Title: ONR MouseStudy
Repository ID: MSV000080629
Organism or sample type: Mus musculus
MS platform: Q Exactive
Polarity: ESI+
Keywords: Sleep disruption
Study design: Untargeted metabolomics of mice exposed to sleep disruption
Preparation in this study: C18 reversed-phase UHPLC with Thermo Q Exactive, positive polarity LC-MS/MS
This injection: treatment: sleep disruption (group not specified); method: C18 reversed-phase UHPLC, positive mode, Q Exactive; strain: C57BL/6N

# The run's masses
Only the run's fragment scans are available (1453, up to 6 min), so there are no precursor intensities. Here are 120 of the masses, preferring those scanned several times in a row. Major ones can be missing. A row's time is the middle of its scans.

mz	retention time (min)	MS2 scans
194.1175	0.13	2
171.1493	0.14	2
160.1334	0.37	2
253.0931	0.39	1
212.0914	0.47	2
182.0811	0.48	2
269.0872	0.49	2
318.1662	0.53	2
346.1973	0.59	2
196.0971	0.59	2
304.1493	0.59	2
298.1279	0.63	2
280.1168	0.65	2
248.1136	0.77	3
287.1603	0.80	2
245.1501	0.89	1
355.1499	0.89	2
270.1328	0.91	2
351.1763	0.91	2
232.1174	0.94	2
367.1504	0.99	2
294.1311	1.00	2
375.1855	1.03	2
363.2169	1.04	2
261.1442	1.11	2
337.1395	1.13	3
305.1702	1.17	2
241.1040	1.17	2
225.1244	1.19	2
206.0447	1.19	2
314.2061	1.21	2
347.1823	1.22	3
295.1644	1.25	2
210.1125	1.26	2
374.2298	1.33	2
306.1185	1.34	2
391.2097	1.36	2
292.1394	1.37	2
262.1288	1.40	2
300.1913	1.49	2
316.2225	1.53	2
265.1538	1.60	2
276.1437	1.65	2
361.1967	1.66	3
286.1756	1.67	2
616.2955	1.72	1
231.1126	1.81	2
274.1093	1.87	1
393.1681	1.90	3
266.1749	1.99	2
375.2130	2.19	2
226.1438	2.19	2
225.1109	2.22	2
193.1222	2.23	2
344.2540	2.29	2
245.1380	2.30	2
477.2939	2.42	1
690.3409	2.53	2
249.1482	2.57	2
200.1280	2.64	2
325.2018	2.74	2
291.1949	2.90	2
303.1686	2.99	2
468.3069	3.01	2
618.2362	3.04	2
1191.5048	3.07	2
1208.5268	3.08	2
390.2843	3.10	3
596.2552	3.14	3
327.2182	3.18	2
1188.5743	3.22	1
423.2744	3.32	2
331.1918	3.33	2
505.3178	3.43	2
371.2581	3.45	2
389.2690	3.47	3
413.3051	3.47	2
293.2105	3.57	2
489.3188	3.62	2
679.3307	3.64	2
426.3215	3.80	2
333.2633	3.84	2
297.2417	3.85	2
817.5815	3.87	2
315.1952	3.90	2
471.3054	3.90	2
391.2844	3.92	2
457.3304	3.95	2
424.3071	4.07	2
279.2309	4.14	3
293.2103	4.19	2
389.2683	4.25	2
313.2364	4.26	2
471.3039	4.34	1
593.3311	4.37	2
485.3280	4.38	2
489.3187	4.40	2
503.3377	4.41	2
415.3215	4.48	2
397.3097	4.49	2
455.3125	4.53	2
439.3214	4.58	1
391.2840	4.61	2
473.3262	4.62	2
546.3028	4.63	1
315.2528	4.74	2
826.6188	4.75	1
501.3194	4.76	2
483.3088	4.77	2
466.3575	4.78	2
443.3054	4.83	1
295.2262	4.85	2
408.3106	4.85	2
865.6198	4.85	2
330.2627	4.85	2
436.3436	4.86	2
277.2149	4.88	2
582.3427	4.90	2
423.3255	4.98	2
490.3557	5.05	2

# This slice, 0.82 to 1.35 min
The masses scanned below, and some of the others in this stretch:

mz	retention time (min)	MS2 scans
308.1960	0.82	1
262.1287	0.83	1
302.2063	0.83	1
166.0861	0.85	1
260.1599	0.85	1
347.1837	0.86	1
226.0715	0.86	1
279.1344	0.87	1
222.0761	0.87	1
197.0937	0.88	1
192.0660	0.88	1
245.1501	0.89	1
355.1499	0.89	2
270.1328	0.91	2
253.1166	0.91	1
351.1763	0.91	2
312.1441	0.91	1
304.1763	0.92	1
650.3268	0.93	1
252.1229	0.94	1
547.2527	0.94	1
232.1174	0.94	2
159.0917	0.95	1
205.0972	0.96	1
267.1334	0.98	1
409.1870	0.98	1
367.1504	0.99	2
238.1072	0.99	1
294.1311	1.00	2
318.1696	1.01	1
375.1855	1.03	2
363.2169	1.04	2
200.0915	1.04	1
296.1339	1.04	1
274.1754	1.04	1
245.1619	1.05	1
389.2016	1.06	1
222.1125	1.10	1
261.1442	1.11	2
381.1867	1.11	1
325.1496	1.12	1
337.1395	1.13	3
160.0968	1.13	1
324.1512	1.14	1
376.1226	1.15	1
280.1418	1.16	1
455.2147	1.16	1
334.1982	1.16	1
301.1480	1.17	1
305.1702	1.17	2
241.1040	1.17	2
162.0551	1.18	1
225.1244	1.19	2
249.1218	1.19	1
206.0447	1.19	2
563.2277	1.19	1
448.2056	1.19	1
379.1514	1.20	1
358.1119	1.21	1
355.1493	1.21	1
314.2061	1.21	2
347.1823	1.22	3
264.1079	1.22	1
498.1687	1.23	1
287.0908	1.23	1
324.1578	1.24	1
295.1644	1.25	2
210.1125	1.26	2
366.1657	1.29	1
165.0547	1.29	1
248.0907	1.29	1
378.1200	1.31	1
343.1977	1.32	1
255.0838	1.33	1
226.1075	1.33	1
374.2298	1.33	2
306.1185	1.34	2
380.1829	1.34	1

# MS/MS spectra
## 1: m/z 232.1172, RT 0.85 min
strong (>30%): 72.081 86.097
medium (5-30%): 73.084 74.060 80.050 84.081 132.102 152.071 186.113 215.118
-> Ion C10H18NO5+, likely [M+H]+ of C10H17NO5; structure open. Likely class: Carboxylic acids and derivatives.
Peak formulas, by exact mass:
72.081 C4H10N+ (loss of C6H8O5)
74.060 C3H8NO+ (loss of C7H10O4)
80.050 C5H6N+ (loss of C5H12O5)
84.081 C5H10N+ (loss of C5H8O5)
86.097 C5H12N+ (loss of C5H6O5)
132.102 C6H14NO2+ (loss of C4H4O3)
152.071 C8H10NO2+
186.113 C9H16NO3+ (loss of CH2O2)

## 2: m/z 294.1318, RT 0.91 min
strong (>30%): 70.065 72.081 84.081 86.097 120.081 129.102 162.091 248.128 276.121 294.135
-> Tentative composition C15H20NO5+.
Peak formulas, by exact mass:
70.065 C4H8N+
72.081 C4H10N+
84.081 C5H10N+
86.097 C5H12N+
120.081 C8H10N+ (loss of C7H10O5)
162.091 C10H12NO+ (loss of C5H8O4)
248.128 C14H18NO3+ (loss of CH2O2)
294.135 precursor

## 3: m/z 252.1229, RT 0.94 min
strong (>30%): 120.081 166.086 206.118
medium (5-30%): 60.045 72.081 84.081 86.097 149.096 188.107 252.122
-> Ion C13H18NO4+, likely [M+H]+ of C13H17NO4; structure open. Likely class: Carboxylic acids and derivatives.
Peak formulas, by exact mass:
60.045 C2H6NO+ (loss of C11H12O3)
72.081 C4H10N+ (loss of C9H8O4)
84.081 C5H10N+ (loss of C8H8O4)
86.097 C5H12N+ (loss of C8H6O4)
120.081 C8H10N+ (loss of C5H8O4)
149.096 C10H13O+ (loss of C3H5NO3)
166.086 C9H12NO2+ (loss of C4H6O2)
188.107 C12H14NO+ (loss of CH2O2 + H2O)
206.118 C12H16NO2+ (loss of CH2O2)
252.122 precursor

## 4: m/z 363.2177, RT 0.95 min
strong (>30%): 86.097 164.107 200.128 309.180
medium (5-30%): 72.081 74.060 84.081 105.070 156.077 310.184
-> Fragments with one fitting formula: 105.070 C8H9+, 86.097 C5H12N+, 84.081 C5H10N+, 74.060 C3H8NO+, 72.081 C4H10N+. Formula: undetermined. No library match.

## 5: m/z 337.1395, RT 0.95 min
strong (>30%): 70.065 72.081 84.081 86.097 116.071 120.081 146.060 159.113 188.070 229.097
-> Ion C16H21N2O6+, likely [M+H]+ of C16H20N2O6; structure open.
Peak formulas, by exact mass:
70.065 C4H8N+
72.081 C4H10N+
84.081 C5H10N+
86.097 C5H12N+
116.071 C5H10NO2+
120.081 C8H10N+
146.060 C9H8NO+ (loss of C7H13NO5)
159.113 C7H15N2O2+ (loss of C9H6O4)
188.070 C11H10NO2+ (loss of C5H11NO4)
229.097 C13H13N2O2+ (loss of C3H8O4)

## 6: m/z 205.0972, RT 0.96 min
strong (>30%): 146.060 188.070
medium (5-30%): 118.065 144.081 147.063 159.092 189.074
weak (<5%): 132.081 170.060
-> C11H12N2O2, seen as [M+H]+. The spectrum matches Tryptophan, NC(Cc1c[nH]c2ccccc12)C(=O)O (MSI level 2). Alternative with the same formula: O=C(O)CNCc1c[nH]c2ccccc12.
Peak formulas, by exact mass:
118.065 C8H8N+ (loss of C3H5NO2)
132.081 C9H10N+ (loss of C2H3NO2)
144.081 C10H10N+ (loss of CH3NO2)
146.060 C9H8NO+ (loss of C2H5NO)
159.092 C10H11N2+ (loss of CH2O2)
170.060 C11H8NO+ (loss of H2O + NH3)
188.070 C11H10NO2+ (loss of NH3)

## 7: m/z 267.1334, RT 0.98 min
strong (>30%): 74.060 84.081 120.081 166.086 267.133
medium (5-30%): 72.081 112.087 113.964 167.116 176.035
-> [M+H]+ of C13H18N2O4. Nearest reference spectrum H-Thr-Phe-OH, CC(O)C(N)C(=O)NC(Cc1ccccc1)C(=O)O; the fit is partial, so an isomer is as likely.
Peak formulas, by exact mass:
72.081 C4H10N+ (loss of C9H9NO4)
74.060 C3H8NO+ (loss of C10H11NO3)
84.081 C5H10N+ (loss of C8H9NO4)
120.081 C8H10N+ (loss of C5H9NO4)
166.086 C9H12NO2+ (loss of C4H7NO2)
267.133 precursor

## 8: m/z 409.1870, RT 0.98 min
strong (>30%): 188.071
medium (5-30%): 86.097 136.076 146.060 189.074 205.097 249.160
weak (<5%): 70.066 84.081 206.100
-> Elutes with scan 6, and together they fit one molecule, C11H12N2O2, as [M+H]+ there and [2M+H]+ here. That would make the ion C22H25N4O4+.
Peak formulas, by exact mass:
70.066 C4H8N+
84.081 C5H10N+
86.097 C5H12N+
136.076 C8H10NO+
146.060 C9H8NO+
188.071 C11H10NO2+
205.097 C11H13N2O2+
249.160 C14H21N2O2+ (loss of C8H4N2O2)

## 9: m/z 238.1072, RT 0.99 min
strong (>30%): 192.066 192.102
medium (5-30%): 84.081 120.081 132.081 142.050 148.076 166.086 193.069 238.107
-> Ion C12H16NO4+, likely [M+H]+ of C12H15NO4; structure open.
Peak formulas, by exact mass:
84.081 C5H10N+ (loss of C7H6O4)
120.081 C8H10N+ (loss of C4H6O4)
132.081 C9H10N+ (loss of C3H6O4)
142.050 C6H8NO3+ (loss of C6H8O)
148.076 C9H10NO+ (loss of C3H6O3)
166.086 C9H12NO2+ (loss of C3H4O2)
192.066 C10H10NO3+ (loss of C2H6O)
192.102 C11H14NO2+ (loss of CH2O2)
238.107 precursor

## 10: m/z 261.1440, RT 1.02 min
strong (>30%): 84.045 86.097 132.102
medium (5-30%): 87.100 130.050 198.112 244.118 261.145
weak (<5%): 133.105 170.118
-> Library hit: gamma-Glutamylleucine; C11H20N2O5; [M+H]+; CC(C)CC(NC(=O)CCC(N)C(=O)O)C(=O)O. Isomers are not excluded.
Peak formulas, by exact mass:
84.045 C4H6NO+ (loss of C7H15NO4)
86.097 C5H12N+ (loss of C6H9NO5)
130.050 C5H8NO3+ (loss of C6H13NO2)
132.102 C6H14NO2+ (loss of C5H7NO3)
170.118 C9H16NO2+ (loss of C2H5NO3)
198.112 C10H16NO3+ (loss of CH5NO2)
244.118 C11H18NO5+ (loss of NH3)
261.145 precursor

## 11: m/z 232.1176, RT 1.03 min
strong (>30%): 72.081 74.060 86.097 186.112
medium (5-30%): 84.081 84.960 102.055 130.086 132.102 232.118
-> Ion C10H18NO5+, likely [M+H]+ of C10H17NO5; structure open.
Peak formulas, by exact mass:
72.081 C4H10N+ (loss of C6H8O5)
74.060 C3H8NO+ (loss of C7H10O4)
84.081 C5H10N+ (loss of C5H8O5)
86.097 C5H12N+ (loss of C5H6O5)
102.055 C4H8NO2+ (loss of C6H10O3)
130.086 C6H12NO2+ (loss of C4H6O3)
132.102 C6H14NO2+ (loss of C4H4O3)
186.112 C9H16NO3+ (loss of CH2O2)
232.118 precursor

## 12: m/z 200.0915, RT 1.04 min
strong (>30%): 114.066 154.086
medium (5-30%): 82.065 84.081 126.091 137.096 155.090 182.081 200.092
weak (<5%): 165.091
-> Ion formula C9H14NO4+; adduct and structure open.
Peak formulas, by exact mass:
82.065 C5H8N+ (loss of C4H6O4)
84.081 C5H10N+ (loss of C4H4O4)
126.091 C7H12NO+ (loss of C2H2O3)
154.086 C8H12NO2+ (loss of CH2O2)
182.081 C9H12NO3+ (loss of H2O)
200.092 precursor
Candidates for C9H13NO4 [M+H]+, with the chance of each:
1-(2-oxopropanoyl)piperidine-2-carboxylic acid, CC(=O)C(=O)N1CCCCC1C(=O)O, p=14%
not listed, p=86%

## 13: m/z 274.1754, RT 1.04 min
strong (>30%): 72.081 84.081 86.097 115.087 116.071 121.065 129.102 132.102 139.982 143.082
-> Ion C12H24N3O4+, likely [M+H]+ of C12H23N3O4; structure open.
Peak formulas, by exact mass:
72.081 C4H10N+
84.081 C5H10N+ (loss of C7H14N2O4)
86.097 C5H12N+ (loss of C7H12N2O4)
115.087 C5H11N2O+ (loss of C7H13NO3)
116.071 C5H10NO2+ (loss of C7H14N2O2)
121.065 C8H9O+
129.102 C6H13N2O+ (loss of C6H11NO3)
132.102 C6H14NO2+ (loss of C6H10N2O2)
143.082 C6H11N2O2+ (loss of C6H13NO2)

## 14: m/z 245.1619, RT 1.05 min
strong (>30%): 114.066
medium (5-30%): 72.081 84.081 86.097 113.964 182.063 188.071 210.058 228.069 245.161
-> Ion C10H21N4O3+, likely [M+H]+ of C10H20N4O3; structure open. Likely class: Carboxylic acids and derivatives.
Peak formulas, by exact mass:
72.081 C4H10N+ (loss of C6H11N3O3)
84.081 C5H10N+ (loss of C5H11N3O3)
86.097 C5H12N+ (loss of C5H9N3O3)
114.066 C4H8N3O+ (loss of C6H13NO2)
245.161 precursor
Candidates for C10H20N4O3 [M+H]+, with the chance of each:
CCC(C)C(NC(=O)CN(C)C(=N)N)C(=O)O, p=16%
CC(C)CC(NC(=O)CN(C)C(=N)N)C(=O)O, p=11%
not listed, p=73%

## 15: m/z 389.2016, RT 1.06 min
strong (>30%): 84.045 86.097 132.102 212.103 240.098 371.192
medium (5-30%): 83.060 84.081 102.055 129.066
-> Ion C16H29N4O7+, likely [M+H]+ of C16H28N4O7; structure open. Likely class: Carboxylic acids and derivatives.
Peak formulas, by exact mass:
83.060 C4H7N2+
84.045 C4H6NO+
84.081 C5H10N+
86.097 C5H12N+
102.055 C4H8NO2+
129.066 C5H9N2O2+
132.102 C6H14NO2+
212.103 C9H14N3O3+ (loss of C7H15NO4)
240.098 C10H14N3O4+ (loss of C6H15NO3)
371.192 C16H27N4O6+ (loss of H2O)
Candidates for C16H28N4O7 [M+H]+, with the chance of each:
Gln-Glu-Leu, CC(C)CC(NC(=O)C(CCC(=O)O)NC(=O)C(N)CCC(N)=O)C(=O)O, p=34%
Gln-Glu-Ile, CCC(C)C(NC(=O)C(CCC(=O)O)NC(=O)C(N)CCC(N)=O)C(=O)O, p=9%
Glu-Gln-Leu, CC(C)CC(NC(=O)C(CCC(N)=O)NC(=O)C(N)CCC(=O)O)C(=O)O, p=8%
not listed, p=49%

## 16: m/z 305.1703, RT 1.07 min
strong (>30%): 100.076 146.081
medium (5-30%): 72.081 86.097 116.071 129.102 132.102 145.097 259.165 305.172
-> Ion C13H25N2O6+, likely [M+H]+ of C13H24N2O6; structure open.
Peak formulas, by exact mass:
72.081 C4H10N+
86.097 C5H12N+
100.076 C5H10NO+
116.071 C5H10NO2+ (loss of C8H15NO4)
129.102 C6H13N2O+ (loss of C7H12O5)
132.102 C6H14NO2+ (loss of C7H11NO4)
145.097 C6H13N2O2+ (loss of C7H12O4)
146.081 C6H12NO3+ (loss of C7H13NO3)
259.165 C12H23N2O4+ (loss of CH2O2)
305.172 precursor
Candidates for C13H24N2O6 [M+H]+, with the chance of each:
CCC(C)C(NC(=O)C(NC(C)C(=O)O)C(C)O)C(=O)O (in silico), p=5%
CCC(C)C(NC(=O)C(C)NC(C(=O)O)C(C)O)C(=O)O (in silico), p=5%
not listed, p=90%

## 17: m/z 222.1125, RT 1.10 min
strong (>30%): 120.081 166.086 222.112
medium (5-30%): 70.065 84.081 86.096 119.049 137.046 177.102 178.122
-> C12H15NO3, [M+H]+: CCC(=O)NC(Cc1ccccc1)C(=O)O or an isomer (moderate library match).
Peak formulas, by exact mass:
70.065 C4H8N+ (loss of C8H8O3)
84.081 C5H10N+ (loss of C7H6O3)
86.096 C5H12N+ (loss of C7H4O3)
119.049 C8H7O+ (loss of C4H9NO2)
120.081 C8H10N+ (loss of C4H6O3)
166.086 C9H12NO2+ (loss of C3H4O)
178.122 C11H16NO+ (loss of CO2)
222.112 precursor

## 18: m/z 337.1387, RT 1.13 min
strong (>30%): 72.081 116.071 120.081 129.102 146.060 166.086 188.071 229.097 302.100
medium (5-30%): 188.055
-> Ion C16H21N2O6+, likely [M+H]+ of C16H20N2O6; structure open.
Peak formulas, by exact mass:
72.081 C4H10N+
116.071 C5H10NO2+
120.081 C8H10N+
129.102 C6H13N2O+
146.060 C9H8NO+ (loss of C7H13NO5)
166.086 C9H12NO2+ (loss of C7H9NO4)
188.055 C7H10NO5+ (loss of C9H11NO)
188.071 C11H10NO2+ (loss of C5H11NO4)
229.097 C13H13N2O2+ (loss of C3H8O4)
302.100 C16H16NO5+ (loss of H2O + NH3)

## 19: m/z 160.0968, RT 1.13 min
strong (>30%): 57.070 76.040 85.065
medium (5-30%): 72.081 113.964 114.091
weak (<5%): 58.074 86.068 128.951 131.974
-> Ion C7H14NO3+, likely [M+H]+ of C7H13NO3; structure open.
Peak formulas, by exact mass:
57.070 C4H9+ (loss of C3H5NO3)
72.081 C4H10N+ (loss of C3H4O3)
76.040 C2H6NO2+ (loss of C5H8O)
85.065 C5H9O+ (loss of C2H5NO2)
114.091 C6H12NO+ (loss of CH2O2)
Candidates for C7H13NO3 [M+H]+, with the chance of each:
Gly-C5:0, CCCCC(=O)NCC(=O)O, p=20%
Isovalerylglycine, CC(C)CC(=O)NCC(=O)O, p=8%
not listed, p=72%

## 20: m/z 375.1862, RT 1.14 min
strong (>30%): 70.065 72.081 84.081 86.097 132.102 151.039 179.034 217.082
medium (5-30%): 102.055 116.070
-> Ion C15H27N4O7+, likely [M+H]+ of C15H26N4O7; structure open.
Peak formulas, by exact mass:
70.065 C4H8N+
72.081 C4H10N+
84.081 C5H10N+
86.097 C5H12N+
102.055 C4H8NO2+
116.070 C5H10NO2+
132.102 C6H14NO2+
151.039 C8H7O3+
179.034 C9H7O4+
217.082 C8H13N2O5+ (loss of C7H14N2O2)

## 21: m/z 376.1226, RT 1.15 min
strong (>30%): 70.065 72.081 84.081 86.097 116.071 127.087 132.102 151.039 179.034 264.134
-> Ion C15H22NO10+, likely [M+H]+ of C15H21NO10; structure open.
Peak formulas, by exact mass:
70.065 C4H8N+
72.081 C4H10N+
84.081 C5H10N+
86.097 C5H12N+
116.071 C5H10NO2+
132.102 C6H14NO2+
151.039 C8H7O3+
179.034 C9H7O4+ (loss of C6H15NO6)

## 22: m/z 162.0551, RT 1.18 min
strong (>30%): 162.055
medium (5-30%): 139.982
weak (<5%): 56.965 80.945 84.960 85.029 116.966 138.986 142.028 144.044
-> Likely magnesium adduct ion: MgC3H12N3OS+.

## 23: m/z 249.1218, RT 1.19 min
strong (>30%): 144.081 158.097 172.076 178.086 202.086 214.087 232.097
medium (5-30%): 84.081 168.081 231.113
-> Ion formula C13H17N2O3+; adduct and structure open.
Peak formulas, by exact mass:
84.081 C5H10N+ (loss of C8H7NO3)
144.081 C10H10N+ (loss of C3H7NO3)
158.097 C11H12N+ (loss of C2H5NO3)
168.081 C12H10N+
172.076 C11H10NO+ (loss of C2H7NO2)
178.086 C10H12NO2+ (loss of C3H5NO)
202.086 C12H12NO2+ (loss of CH5NO)
214.087 C13H12NO2+ (loss of H2O + NH3)
231.113 C13H15N2O2+ (loss of H2O)
232.097 C13H14NO3+ (loss of NH3)

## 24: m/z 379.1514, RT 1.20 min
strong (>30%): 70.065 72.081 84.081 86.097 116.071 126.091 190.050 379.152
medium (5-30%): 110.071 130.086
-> Fragments with one fitting formula: 116.071 C5H10NO2+, 86.097 C5H12N+, 84.081 C5H10N+, 72.081 C4H10N+, 70.065 C4H8N+. Tentative formulas, best first: C15H27N2O7S+, score 0.37. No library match.

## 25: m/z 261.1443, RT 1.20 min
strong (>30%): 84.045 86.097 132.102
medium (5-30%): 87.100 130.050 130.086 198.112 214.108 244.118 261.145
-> [M+H]+ of gamma-Glutamylleucine (C11H20N2O5); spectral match. CC(C)CC(NC(=O)CCC(N)C(=O)O)C(=O)O No standard was run, so an isomer is possible.
Peak formulas, by exact mass:
84.045 C4H6NO+ (loss of C7H15NO4)
86.097 C5H12N+ (loss of C6H9NO5)
130.050 C5H8NO3+ (loss of C6H13NO2)
132.102 C6H14NO2+ (loss of C5H7NO3)
198.112 C10H16NO3+ (loss of CH5NO2)
244.118 C11H18NO5+ (loss of NH3)
261.145 precursor

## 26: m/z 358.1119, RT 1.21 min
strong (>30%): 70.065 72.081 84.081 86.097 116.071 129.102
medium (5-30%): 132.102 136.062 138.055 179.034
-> Comes out with scan 21, and together they fit one molecule, C15H21NO10, as [M+H]+ there and [M+H-H2O]+ here. That would make the ion C15H20NO9+.
Peak formulas, by exact mass:
70.065 C4H8N+
72.081 C4H10N+
84.081 C5H10N+
86.097 C5H12N+
116.071 C5H10NO2+
132.102 C6H14NO2+
138.055 C7H8NO2+
179.034 C9H7O4+ (loss of C6H13NO5)

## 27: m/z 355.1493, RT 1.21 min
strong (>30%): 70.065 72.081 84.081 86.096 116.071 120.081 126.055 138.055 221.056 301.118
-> Tentative composition C16H23N2O7+. This ion alone may not settle the call.
Peak formulas, by exact mass:
70.065 C4H8N+
72.081 C4H10N+
84.081 C5H10N+
86.096 C5H12N+
116.071 C5H10NO2+
120.081 C8H10N+
126.055 C6H8NO2+
138.055 C7H8NO2+
221.056 C10H9N2O4+ (loss of C6H14O3)
301.118 C16H17N2O4+ (loss of 3 H2O)

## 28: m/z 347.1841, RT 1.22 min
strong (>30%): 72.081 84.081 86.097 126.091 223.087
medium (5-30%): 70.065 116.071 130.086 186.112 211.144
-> Fragments with one fitting formula: 116.071 C5H10NO2+, 86.097 C5H12N+, 84.081 C5H10N+, 72.081 C4H10N+, 70.065 C4H8N+. Formula: undetermined. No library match.

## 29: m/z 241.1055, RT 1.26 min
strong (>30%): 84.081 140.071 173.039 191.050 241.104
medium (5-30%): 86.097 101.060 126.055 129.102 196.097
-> Fragments with one fitting formula: 86.097 C5H12N+, 84.081 C5H10N+. Formula: undetermined. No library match.

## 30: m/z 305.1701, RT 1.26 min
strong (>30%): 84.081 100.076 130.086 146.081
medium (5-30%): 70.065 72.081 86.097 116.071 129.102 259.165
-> Ion C13H25N2O6+, likely [M+H]+ of C13H24N2O6; structure open.
Peak formulas, by exact mass:
70.065 C4H8N+
72.081 C4H10N+
84.081 C5H10N+
86.097 C5H12N+
100.076 C5H10NO+
116.071 C5H10NO2+ (loss of C8H15NO4)
129.102 C6H13N2O+ (loss of C7H12O5)
130.086 C6H12NO2+ (loss of C7H13NO4)
146.081 C6H12NO3+ (loss of C7H13NO3)
259.165 C12H23N2O4+ (loss of CH2O2)

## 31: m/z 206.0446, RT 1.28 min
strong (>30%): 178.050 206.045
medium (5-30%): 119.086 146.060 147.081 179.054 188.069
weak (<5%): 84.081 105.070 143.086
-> [M+H]+ of C10H7NO4, probably xanthurenic acid, O=C(O)c1cc(O)c2cccc(O)c2n1.
Peak formulas, by exact mass:
178.050 C9H8NO3+ (loss of CO)
206.045 precursor
Candidates for C10H7NO4 [M+H]+, with the chance of each:
xanthurenic acid, O=C(O)c1cc(O)c2cccc(O)c2n1, p=89%
not listed, p=11%

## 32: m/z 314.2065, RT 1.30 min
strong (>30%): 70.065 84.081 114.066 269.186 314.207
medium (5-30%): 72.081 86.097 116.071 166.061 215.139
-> Ion C15H28N3O4+, likely [M+H]+ of C15H27N3O4; structure open.
Peak formulas, by exact mass:
70.065 C4H8N+
72.081 C4H10N+
84.081 C5H10N+
86.097 C5H12N+
114.066 C4H8N3O+
166.061 C7H8N3O2+
215.139 C10H19N2O3+ (loss of C5H9NO)
269.186 C14H25N2O3+ (loss of CH3NO)
314.207 precursor

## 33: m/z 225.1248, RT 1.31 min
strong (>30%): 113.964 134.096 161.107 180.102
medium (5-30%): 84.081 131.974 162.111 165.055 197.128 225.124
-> Ion formula C11H17N2O3+; adduct and structure open.
Peak formulas, by exact mass:
84.081 C5H10N+ (loss of C6H7NO3)
134.096 C9H12N+ (loss of C2H5NO3)
161.107 C10H13N2+ (loss of CH2O2 + H2O)
165.055 C9H9O3+ (loss of C2H8N2)
180.102 C10H14NO2+ (loss of CH3NO)
197.128 C10H17N2O2+ (loss of CO)
225.124 precursor

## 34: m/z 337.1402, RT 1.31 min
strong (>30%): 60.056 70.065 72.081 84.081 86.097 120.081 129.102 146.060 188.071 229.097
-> Ion C16H21N2O6+, likely [M+H]+ of C16H20N2O6; structure open. Likely class: Carboxylic acids and derivatives.
Peak formulas, by exact mass:
70.065 C4H8N+
72.081 C4H10N+
84.081 C5H10N+
86.097 C5H12N+
120.081 C8H10N+
129.102 C6H13N2O+
146.060 C9H8NO+ (loss of C7H13NO5)
188.071 C11H10NO2+ (loss of C5H11NO4)
229.097 C13H13N2O2+ (loss of C3H8O4)

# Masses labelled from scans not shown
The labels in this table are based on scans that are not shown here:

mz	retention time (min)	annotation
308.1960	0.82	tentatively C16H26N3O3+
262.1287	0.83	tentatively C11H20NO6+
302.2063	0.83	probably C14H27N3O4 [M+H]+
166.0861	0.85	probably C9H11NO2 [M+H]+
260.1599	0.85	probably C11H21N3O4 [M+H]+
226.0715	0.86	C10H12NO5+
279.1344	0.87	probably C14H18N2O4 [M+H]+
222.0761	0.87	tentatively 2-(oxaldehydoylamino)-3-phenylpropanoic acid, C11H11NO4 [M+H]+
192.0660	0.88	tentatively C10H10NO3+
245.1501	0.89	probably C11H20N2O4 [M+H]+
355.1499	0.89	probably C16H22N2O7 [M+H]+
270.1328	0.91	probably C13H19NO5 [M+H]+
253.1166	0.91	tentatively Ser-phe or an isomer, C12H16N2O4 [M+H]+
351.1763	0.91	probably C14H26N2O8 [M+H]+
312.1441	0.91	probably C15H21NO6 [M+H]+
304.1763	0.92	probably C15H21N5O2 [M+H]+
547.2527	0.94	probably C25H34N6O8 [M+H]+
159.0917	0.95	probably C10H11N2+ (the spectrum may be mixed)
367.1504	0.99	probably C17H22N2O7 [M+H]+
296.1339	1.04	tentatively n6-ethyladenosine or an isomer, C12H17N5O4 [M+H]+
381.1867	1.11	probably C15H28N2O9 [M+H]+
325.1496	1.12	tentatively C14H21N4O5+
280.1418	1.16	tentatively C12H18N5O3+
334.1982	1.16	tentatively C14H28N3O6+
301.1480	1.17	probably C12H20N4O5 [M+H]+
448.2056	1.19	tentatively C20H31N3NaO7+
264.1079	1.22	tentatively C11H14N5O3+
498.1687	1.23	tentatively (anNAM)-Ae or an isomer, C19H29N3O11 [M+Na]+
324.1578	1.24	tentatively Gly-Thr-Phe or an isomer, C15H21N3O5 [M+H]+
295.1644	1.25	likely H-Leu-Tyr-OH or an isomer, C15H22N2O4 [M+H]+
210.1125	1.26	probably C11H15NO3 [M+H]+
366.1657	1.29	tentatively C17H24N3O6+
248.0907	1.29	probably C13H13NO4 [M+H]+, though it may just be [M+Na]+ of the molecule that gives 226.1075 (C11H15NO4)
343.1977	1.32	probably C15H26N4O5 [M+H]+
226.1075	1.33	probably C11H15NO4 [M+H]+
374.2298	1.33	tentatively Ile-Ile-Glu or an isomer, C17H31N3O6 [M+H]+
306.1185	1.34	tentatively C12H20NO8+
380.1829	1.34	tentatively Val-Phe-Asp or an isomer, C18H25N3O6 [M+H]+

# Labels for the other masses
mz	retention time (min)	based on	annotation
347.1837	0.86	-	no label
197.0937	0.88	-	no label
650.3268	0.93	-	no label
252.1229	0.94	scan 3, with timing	probably [M+H-H2O]+ of the molecule that gives 270.1328 (C13H19NO5)
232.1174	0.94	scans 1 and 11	probably C10H17NO5 [M+H]+
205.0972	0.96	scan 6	putatively Tryptophan or an isomer, C11H12N2O2 [M+H]+
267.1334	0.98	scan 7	tentatively H-Thr-Phe-OH or an isomer, C13H18N2O4 [M+H]+
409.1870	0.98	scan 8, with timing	probably [2M+H]+ of the molecule that gives 205.0972 (putatively Tryptophan or an isomer)
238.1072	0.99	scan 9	probably C12H15NO4 [M+H]+
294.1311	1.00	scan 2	tentatively C15H20NO5+
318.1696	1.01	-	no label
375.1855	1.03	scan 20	probably C15H26N4O7 [M+H]+
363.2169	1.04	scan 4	no label
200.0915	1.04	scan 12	C9H14NO4+
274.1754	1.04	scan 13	probably C12H23N3O4 [M+H]+
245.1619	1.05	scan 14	probably C10H20N4O3 [M+H]+
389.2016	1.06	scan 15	probably C16H28N4O7 [M+H]+
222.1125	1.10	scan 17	tentatively CCC(=O)NC(Cc1ccccc1)C(=O)O or an isomer, C12H15NO3 [M+H]+
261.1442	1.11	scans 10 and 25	putatively gamma-Glutamylleucine or an isomer, C11H20N2O5 [M+H]+
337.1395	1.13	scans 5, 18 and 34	probably C16H20N2O6 [M+H]+
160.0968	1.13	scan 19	probably C7H13NO3 [M+H]+
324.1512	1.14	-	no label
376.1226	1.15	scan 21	probably C15H21NO10 [M+H]+
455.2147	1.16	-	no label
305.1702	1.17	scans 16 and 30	probably C13H24N2O6 [M+H]+
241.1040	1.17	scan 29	no label
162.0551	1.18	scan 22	probably a magnesium adduct ion
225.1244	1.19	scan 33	C11H17N2O3+
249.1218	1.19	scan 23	C13H17N2O3+
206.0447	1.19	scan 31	likely xanthurenic acid, C10H7NO4 [M+H]+
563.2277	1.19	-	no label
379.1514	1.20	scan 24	no label
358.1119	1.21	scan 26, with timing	probably [M+H-H2O]+ of the molecule that gives 376.1226 (C15H21NO10)
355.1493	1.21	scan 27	tentatively C16H23N2O7+
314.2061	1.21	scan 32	probably C15H27N3O4 [M+H]+
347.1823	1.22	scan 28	no label
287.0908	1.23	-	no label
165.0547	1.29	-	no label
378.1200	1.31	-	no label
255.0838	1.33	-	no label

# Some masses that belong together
- At 0.91 min, 2 masses probably come from one molecule, C13H19NO5: 270.1328 [M+H]+ and 252.1229 [M+H-H2O]+.
- At 0.96 min, 2 masses probably come from one molecule, putatively Tryptophan or an isomer (C11H12N2O2): 205.0972 [M+H]+ and 409.1870 [2M+H]+.
- At 1.15 min, 2 masses probably come from one molecule, C15H21NO10: 376.1226 [M+H]+ and 358.1119 [M+H-H2O]+.